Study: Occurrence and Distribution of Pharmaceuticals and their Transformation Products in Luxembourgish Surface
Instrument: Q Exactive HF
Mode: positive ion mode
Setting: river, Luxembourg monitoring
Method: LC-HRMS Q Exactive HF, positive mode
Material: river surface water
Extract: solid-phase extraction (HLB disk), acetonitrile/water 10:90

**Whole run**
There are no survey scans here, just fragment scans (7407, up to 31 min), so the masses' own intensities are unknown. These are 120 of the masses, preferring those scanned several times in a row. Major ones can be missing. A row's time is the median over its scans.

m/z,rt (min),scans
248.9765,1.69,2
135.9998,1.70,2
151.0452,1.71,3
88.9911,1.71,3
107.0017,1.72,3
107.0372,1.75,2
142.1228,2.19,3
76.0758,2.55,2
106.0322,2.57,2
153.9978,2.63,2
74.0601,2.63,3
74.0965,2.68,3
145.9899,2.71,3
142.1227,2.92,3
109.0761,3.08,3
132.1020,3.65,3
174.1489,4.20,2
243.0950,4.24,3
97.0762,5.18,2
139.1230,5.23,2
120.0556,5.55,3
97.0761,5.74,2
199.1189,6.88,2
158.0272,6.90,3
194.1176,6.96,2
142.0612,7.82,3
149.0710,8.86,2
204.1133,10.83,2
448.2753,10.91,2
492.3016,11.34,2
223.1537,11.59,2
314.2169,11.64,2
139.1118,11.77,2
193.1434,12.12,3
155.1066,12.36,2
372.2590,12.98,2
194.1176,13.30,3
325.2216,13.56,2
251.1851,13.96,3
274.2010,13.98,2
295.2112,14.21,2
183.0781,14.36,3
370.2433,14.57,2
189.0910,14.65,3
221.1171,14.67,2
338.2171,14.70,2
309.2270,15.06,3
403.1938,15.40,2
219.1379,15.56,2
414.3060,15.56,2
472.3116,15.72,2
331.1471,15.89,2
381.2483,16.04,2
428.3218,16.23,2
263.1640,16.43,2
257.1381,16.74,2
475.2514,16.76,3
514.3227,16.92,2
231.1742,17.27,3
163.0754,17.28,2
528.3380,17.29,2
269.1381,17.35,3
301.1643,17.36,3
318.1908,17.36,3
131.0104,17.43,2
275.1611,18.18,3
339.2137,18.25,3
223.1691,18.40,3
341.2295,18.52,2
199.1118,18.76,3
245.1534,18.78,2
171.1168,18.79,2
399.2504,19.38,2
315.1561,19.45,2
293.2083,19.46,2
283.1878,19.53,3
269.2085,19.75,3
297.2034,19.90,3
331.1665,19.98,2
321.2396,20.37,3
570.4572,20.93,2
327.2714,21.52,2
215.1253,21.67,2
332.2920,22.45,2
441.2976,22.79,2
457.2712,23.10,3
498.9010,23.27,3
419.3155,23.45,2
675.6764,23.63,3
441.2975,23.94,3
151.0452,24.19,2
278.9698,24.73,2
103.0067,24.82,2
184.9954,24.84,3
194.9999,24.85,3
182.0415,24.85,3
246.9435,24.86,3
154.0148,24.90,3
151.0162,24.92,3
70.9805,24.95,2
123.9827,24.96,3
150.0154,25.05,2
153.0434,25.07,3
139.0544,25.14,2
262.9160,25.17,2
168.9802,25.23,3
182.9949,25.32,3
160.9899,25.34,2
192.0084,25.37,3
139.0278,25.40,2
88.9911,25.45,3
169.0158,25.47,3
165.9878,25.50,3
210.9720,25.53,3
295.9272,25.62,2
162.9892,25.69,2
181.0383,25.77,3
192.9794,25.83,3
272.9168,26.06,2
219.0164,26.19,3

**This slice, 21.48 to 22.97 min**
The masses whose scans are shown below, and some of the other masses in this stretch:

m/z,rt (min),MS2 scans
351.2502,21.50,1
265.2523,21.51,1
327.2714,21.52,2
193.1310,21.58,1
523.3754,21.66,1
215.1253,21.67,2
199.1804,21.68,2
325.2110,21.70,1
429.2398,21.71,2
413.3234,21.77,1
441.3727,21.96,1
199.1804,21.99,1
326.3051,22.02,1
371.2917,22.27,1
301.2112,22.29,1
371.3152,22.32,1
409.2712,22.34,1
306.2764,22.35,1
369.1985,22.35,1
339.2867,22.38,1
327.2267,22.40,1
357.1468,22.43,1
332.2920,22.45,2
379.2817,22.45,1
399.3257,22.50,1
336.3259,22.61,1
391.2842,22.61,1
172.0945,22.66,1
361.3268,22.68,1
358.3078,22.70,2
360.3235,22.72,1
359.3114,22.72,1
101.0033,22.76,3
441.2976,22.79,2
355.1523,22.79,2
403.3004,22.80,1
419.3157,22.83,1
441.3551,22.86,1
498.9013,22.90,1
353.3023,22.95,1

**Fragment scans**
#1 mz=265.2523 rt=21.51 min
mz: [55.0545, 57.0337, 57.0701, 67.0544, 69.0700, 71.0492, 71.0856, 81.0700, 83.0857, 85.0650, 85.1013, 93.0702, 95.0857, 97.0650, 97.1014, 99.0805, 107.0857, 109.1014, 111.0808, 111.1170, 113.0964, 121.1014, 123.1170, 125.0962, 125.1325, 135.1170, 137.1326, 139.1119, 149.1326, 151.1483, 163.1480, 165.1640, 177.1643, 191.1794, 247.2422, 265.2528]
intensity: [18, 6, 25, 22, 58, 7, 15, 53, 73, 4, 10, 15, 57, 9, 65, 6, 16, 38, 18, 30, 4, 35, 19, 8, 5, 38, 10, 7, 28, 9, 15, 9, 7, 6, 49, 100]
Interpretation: Ion formula C18H33O+; adduct and structure open. Estimated probability 1.00. Likely class: Fatty Acyls.
Peak formulas, by exact mass:
55.0545: C4H7+
57.0337: C3H5O+
57.0701: C4H9+
67.0544: C5H7+
69.0700: C5H9+
71.0492: C4H7O+
71.0856: C5H11+
81.0700: C6H9+
83.0857: C6H11+
85.0650: C5H9O+
85.1013: C6H13+
93.0702: C7H9+
95.0857: C7H11+
97.0650: C6H9O+
97.1014: C7H13+
99.0805: C6H11O+
107.0857: C8H11+
109.1014: C8H13+
111.0808: C7H11O+
111.1170: C8H15+
113.0964: C7H13O+
121.1014: C9H13+
123.1170: C9H15+
125.0962: C8H13O+
125.1325: C9H17+
135.1170: C10H15+
137.1326: C10H17+
139.1119: C9H15O+
149.1326: C11H17+
151.1483: C11H19+
163.1480: C12H19+
165.1640: C12H21+
177.1643: C13H21+ (C5H12O lost)
191.1794: C14H23+ (C4H10O lost)
247.2422: C18H31+ (H2O lost)
265.2528: C18H33O+ precursor

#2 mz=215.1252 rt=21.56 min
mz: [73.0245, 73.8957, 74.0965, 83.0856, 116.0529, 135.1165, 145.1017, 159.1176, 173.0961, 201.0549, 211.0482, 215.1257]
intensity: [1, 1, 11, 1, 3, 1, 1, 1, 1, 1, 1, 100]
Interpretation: Best ion formula, uncertain: C9H20NaO4+. Possibly formed in the source.

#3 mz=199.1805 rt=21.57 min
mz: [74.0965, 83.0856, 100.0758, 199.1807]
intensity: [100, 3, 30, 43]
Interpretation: C11H23N2O+; most likely C11H22N2O as [M+H]+. No structure assigned. Estimated probability 0.96. Likely class: Organic carbonic acids and derivatives.
Candidates for C11H22N2O [M+H]+, with the chance of each:
3-cyclohexyl-1,1-diethylurea, CCN(CC)C(=O)NC1CCCCC1 (20%)
something else (80%)
Peak formulas, by exact mass:
74.0965: C4H12N+
100.0758: C5H10NO+ (C6H13N lost)
199.1807: C11H23N2O+ precursor

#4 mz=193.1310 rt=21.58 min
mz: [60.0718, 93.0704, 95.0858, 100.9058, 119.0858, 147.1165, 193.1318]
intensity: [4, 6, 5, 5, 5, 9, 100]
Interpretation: Ion formula C9H18N2NaO+; adduct and structure open. This ion alone may not settle the call.

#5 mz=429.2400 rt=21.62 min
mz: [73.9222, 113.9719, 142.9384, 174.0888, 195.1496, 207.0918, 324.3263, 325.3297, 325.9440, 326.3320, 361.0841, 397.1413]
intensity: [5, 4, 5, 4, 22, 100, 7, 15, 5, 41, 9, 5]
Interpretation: Best ion formula, uncertain: C25H29N6O+. Estimated probability 0.81.
Peak formulas, by exact mass:
195.1496: C11H19N2O+
207.0918: C14H11N2+

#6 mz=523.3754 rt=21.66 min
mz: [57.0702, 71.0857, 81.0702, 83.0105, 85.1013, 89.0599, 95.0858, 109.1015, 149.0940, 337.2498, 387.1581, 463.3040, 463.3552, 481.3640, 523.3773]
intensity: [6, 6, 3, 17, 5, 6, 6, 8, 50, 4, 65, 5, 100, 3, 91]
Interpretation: Best ion formula, uncertain: C32H52NaO4+. Estimated probability 0.84.
Peak formulas, by exact mass:
57.0702: C4H9+
71.0857: C5H11+
83.0105: C2H4NaO2+
85.1013: C6H13+
95.0858: C7H11+
109.1015: C8H13+
149.0940: C8H14NaO+
463.3552: C30H48NaO2+ (C2H4O2 lost)
523.3773: C32H52NaO4+ precursor

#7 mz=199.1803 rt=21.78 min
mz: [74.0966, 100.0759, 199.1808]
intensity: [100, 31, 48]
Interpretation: C11H23N2O+; most likely C11H22N2O as [M+H]+. No structure assigned. Estimated probability 0.96. Likely class: Organic carbonic acids and derivatives.
Candidates for C11H22N2O [M+H]+, with the chance of each:
3-cyclohexyl-1,1-diethylurea, CCN(CC)C(=O)NC1CCCCC1 (20%)
something else (80%)
Peak formulas, by exact mass:
74.0966: C4H12N+
100.0759: C5H10NO+ (C6H13N lost)
199.1808: C11H23N2O+ precursor

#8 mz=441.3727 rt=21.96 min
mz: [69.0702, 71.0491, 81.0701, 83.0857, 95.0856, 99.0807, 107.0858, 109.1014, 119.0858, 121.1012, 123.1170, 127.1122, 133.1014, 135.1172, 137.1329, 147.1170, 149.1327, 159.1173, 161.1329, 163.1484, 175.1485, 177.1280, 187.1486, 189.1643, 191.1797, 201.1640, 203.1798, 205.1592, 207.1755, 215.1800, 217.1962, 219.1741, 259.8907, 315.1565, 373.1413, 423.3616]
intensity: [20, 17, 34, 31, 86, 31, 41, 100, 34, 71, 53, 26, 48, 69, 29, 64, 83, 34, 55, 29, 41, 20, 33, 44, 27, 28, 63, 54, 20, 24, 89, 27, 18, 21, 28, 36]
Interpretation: Ion formula C30H49O2+; adduct and structure open. Estimated probability 1.00. Likely class: Prenol lipids.
Peak formulas, by exact mass:
69.0702: C5H9+
71.0491: C4H7O+
81.0701: C6H9+
83.0857: C6H11+
95.0856: C7H11+
99.0807: C6H11O+
107.0858: C8H11+
109.1014: C8H13+
119.0858: C9H11+
121.1012: C9H13+
123.1170: C9H15+
127.1122: C8H15O+
133.1014: C10H13+
135.1172: C10H15+
137.1329: C10H17+
147.1170: C11H15+
149.1327: C11H17+
159.1173: C12H15+
161.1329: C12H17+
163.1484: C12H19+
175.1485: C13H19+
177.1280: C12H17O+
187.1486: C14H19+
189.1643: C14H21+
191.1797: C14H23+
201.1640: C15H21+
203.1798: C15H23+
205.1592: C14H21O+
207.1755: C14H23O+
215.1800: C16H23+
217.1962: C16H25+
219.1741: C15H23O+
423.3616: C30H47O+ (H2O lost)

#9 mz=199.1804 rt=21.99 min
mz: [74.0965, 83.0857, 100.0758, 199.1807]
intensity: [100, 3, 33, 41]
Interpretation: C11H23N2O+; most likely C11H22N2O as [M+H]+. No structure assigned. Estimated probability 0.95. Likely class: Organic carbonic acids and derivatives.
Candidates for C11H22N2O [M+H]+, with the chance of each:
3-cyclohexyl-1,1-diethylurea, CCN(CC)C(=O)NC1CCCCC1 (20%)
something else (80%)
Peak formulas, by exact mass:
74.0965: C4H12N+
100.0758: C5H10NO+ (C6H13N lost)
199.1807: C11H23N2O+ precursor

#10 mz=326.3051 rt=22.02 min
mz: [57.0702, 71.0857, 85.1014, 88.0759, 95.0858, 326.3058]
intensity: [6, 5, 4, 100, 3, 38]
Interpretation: Ion formula C20H40NO2+; adduct and structure open. Estimated probability 1.00.
Peak formulas, by exact mass:
57.0702: C4H9+
71.0857: C5H11+
88.0759: C4H10NO+
326.3058: C20H40NO2+ precursor

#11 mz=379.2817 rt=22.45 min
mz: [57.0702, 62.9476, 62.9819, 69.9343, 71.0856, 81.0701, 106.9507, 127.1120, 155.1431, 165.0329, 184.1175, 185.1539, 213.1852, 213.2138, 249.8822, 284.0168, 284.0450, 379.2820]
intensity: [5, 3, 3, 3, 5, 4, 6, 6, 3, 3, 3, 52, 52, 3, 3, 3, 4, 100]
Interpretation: C21H40NaO4+; most likely C21H40O4 as [M+Na]+. No structure assigned. Estimated probability 0.95. Likely class: Fatty Acyls.
Candidates for C21H40O4 [M+Na]+, with the chance of each:
3-octanoyloxypropyl decanoate, CCCCCCCCCC(=O)OCCCOC(=O)CCCCCCC (45%)
1-octanoyloxypropan-2-yl decanoate, CCCCCCCCCC(=O)OC(C)COC(=O)CCCCCCC (21%)
2-octanoyloxypropyl decanoate, CCCCCCCCCC(=O)OCC(C)OC(=O)CCCCCCC (12%)
something else (22%)
Peak formulas, by exact mass:
57.0702: C4H9+
71.0856: C5H11+
81.0701: C6H9+
127.1120: C8H15O+
155.1431: C10H19O+
185.1539: C11H21O2+
213.1852: C13H25O2+
379.2820: C21H40NaO4+ precursor

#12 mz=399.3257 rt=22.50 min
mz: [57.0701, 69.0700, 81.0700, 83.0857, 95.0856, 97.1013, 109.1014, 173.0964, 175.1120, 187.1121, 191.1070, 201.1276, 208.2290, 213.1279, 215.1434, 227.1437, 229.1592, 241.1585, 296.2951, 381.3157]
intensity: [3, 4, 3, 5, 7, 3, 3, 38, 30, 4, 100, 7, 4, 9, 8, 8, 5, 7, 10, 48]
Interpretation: C27H43O2+; most likely C27H42O2 as [M+H]+. No structure assigned. Estimated probability 0.88. Likely class: Steroids and steroid derivatives.
Candidates for C27H42O2 [M+H]+, with the chance of each:
CC(C)CCCC(C)C1CCC2C3=C(CCC21C)C1(C)CCC(O)CC1=CC3=O (44%)
CC1=C(C=CC2=CCCC3(C)C2CCC3C(C)CCCC(C)C)CC(O)CC1=O (6%)
something else (50%)
Peak formulas, by exact mass:
83.0857: C6H11+
95.0856: C7H11+
173.0964: C12H13O+
175.1120: C12H15O+
187.1121: C13H15O+
191.1070: C12H15O2+
201.1276: C14H17O+
213.1279: C15H17O+
215.1434: C15H19O+
227.1437: C16H19O+
229.1592: C16H21O+
241.1585: C17H21O+
381.3157: C27H41O+ (H2O lost)

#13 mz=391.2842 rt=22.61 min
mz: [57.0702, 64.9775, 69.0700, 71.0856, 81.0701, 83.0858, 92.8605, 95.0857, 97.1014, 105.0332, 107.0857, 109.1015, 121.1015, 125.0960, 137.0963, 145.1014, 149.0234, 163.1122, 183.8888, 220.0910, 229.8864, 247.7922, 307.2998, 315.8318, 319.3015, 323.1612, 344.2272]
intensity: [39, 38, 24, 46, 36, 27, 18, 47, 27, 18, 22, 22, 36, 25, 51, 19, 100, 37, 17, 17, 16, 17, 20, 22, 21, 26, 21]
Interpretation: C24H39O4+; most likely C24H38O4 as [M+H]+. No structure assigned. Estimated probability 0.84.
Peak formulas, by exact mass:
57.0702: C4H9+
69.0700: C5H9+
71.0856: C5H11+
81.0701: C6H9+
83.0858: C6H11+
95.0857: C7H11+
97.1014: C7H13+
105.0332: C7H5O+
107.0857: C8H11+
109.1015: C8H13+
121.1015: C9H13+
125.0960: C8H13O+
137.0963: C9H13O+
145.1014: C11H13+
149.0234: C8H5O3+
163.1122: C11H15O+
307.2998: C21H39O+ (C3O3 lost)
319.3015: C22H39O+ (C2O3 lost)

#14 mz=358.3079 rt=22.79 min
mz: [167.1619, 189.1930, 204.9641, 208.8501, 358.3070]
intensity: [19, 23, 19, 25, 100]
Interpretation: Ion formula C22H41NNaO+; adduct and structure open. This ion alone may not settle the call.

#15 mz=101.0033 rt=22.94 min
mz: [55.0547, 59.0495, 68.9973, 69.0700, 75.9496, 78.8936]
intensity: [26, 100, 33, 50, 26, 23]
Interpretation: Ion formula C2H6NaOS+; adduct and structure open. This ion alone may not settle the call.

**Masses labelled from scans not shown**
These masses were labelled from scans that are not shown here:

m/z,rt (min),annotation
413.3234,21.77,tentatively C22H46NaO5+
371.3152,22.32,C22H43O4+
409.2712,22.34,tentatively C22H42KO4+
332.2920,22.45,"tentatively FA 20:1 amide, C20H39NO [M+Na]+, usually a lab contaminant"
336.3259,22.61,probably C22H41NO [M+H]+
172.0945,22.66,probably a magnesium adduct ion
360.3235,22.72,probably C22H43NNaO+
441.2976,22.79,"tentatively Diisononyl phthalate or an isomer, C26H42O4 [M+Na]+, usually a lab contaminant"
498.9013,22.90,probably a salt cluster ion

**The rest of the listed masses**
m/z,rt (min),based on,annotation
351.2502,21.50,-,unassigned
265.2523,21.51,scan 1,C18H33O+
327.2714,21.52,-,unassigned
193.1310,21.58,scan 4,probably C9H18N2NaO+
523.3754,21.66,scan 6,tentatively C32H52NaO4+
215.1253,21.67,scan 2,tentatively C9H20NaO4+
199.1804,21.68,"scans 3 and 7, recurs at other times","probably C11H22N2O [M+H]+ (perhaps background, or a peak's tail)"
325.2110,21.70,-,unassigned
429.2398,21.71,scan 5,tentatively C25H29N6O+
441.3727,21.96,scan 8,C30H49O2+
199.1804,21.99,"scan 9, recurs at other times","probably C11H22N2O [M+H]+ (perhaps background, or a peak's tail)"
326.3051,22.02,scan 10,C20H40NO2+
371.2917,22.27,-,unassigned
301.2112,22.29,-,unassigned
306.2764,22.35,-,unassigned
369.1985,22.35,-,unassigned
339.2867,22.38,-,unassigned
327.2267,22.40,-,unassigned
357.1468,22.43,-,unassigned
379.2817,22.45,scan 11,probably C21H40O4 [M+Na]+
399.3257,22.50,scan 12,probably C27H42O2 [M+H]+
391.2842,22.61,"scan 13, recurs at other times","probably C24H38O4 [M+H]+ (perhaps background, or a peak's tail)"
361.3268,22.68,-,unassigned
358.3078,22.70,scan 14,probably C22H41NNaO+
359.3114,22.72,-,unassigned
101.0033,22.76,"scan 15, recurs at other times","probably C2H6NaOS+ (perhaps background, or a peak's tail)"
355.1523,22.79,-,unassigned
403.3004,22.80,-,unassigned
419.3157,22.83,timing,"probably [M+H]+ of the molecule that gives 441.2976 (tentatively Diisononyl phthalate or an isomer), usually a lab contaminant"
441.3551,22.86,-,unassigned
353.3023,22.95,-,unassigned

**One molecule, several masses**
- At 22.79 min, 2 masses probably come from one molecule, tentatively Diisononyl phthalate or an isomer (C26H42O4), usually a lab contaminant: 441.2976 [M+Na]+ and 419.3157 [M+H]+.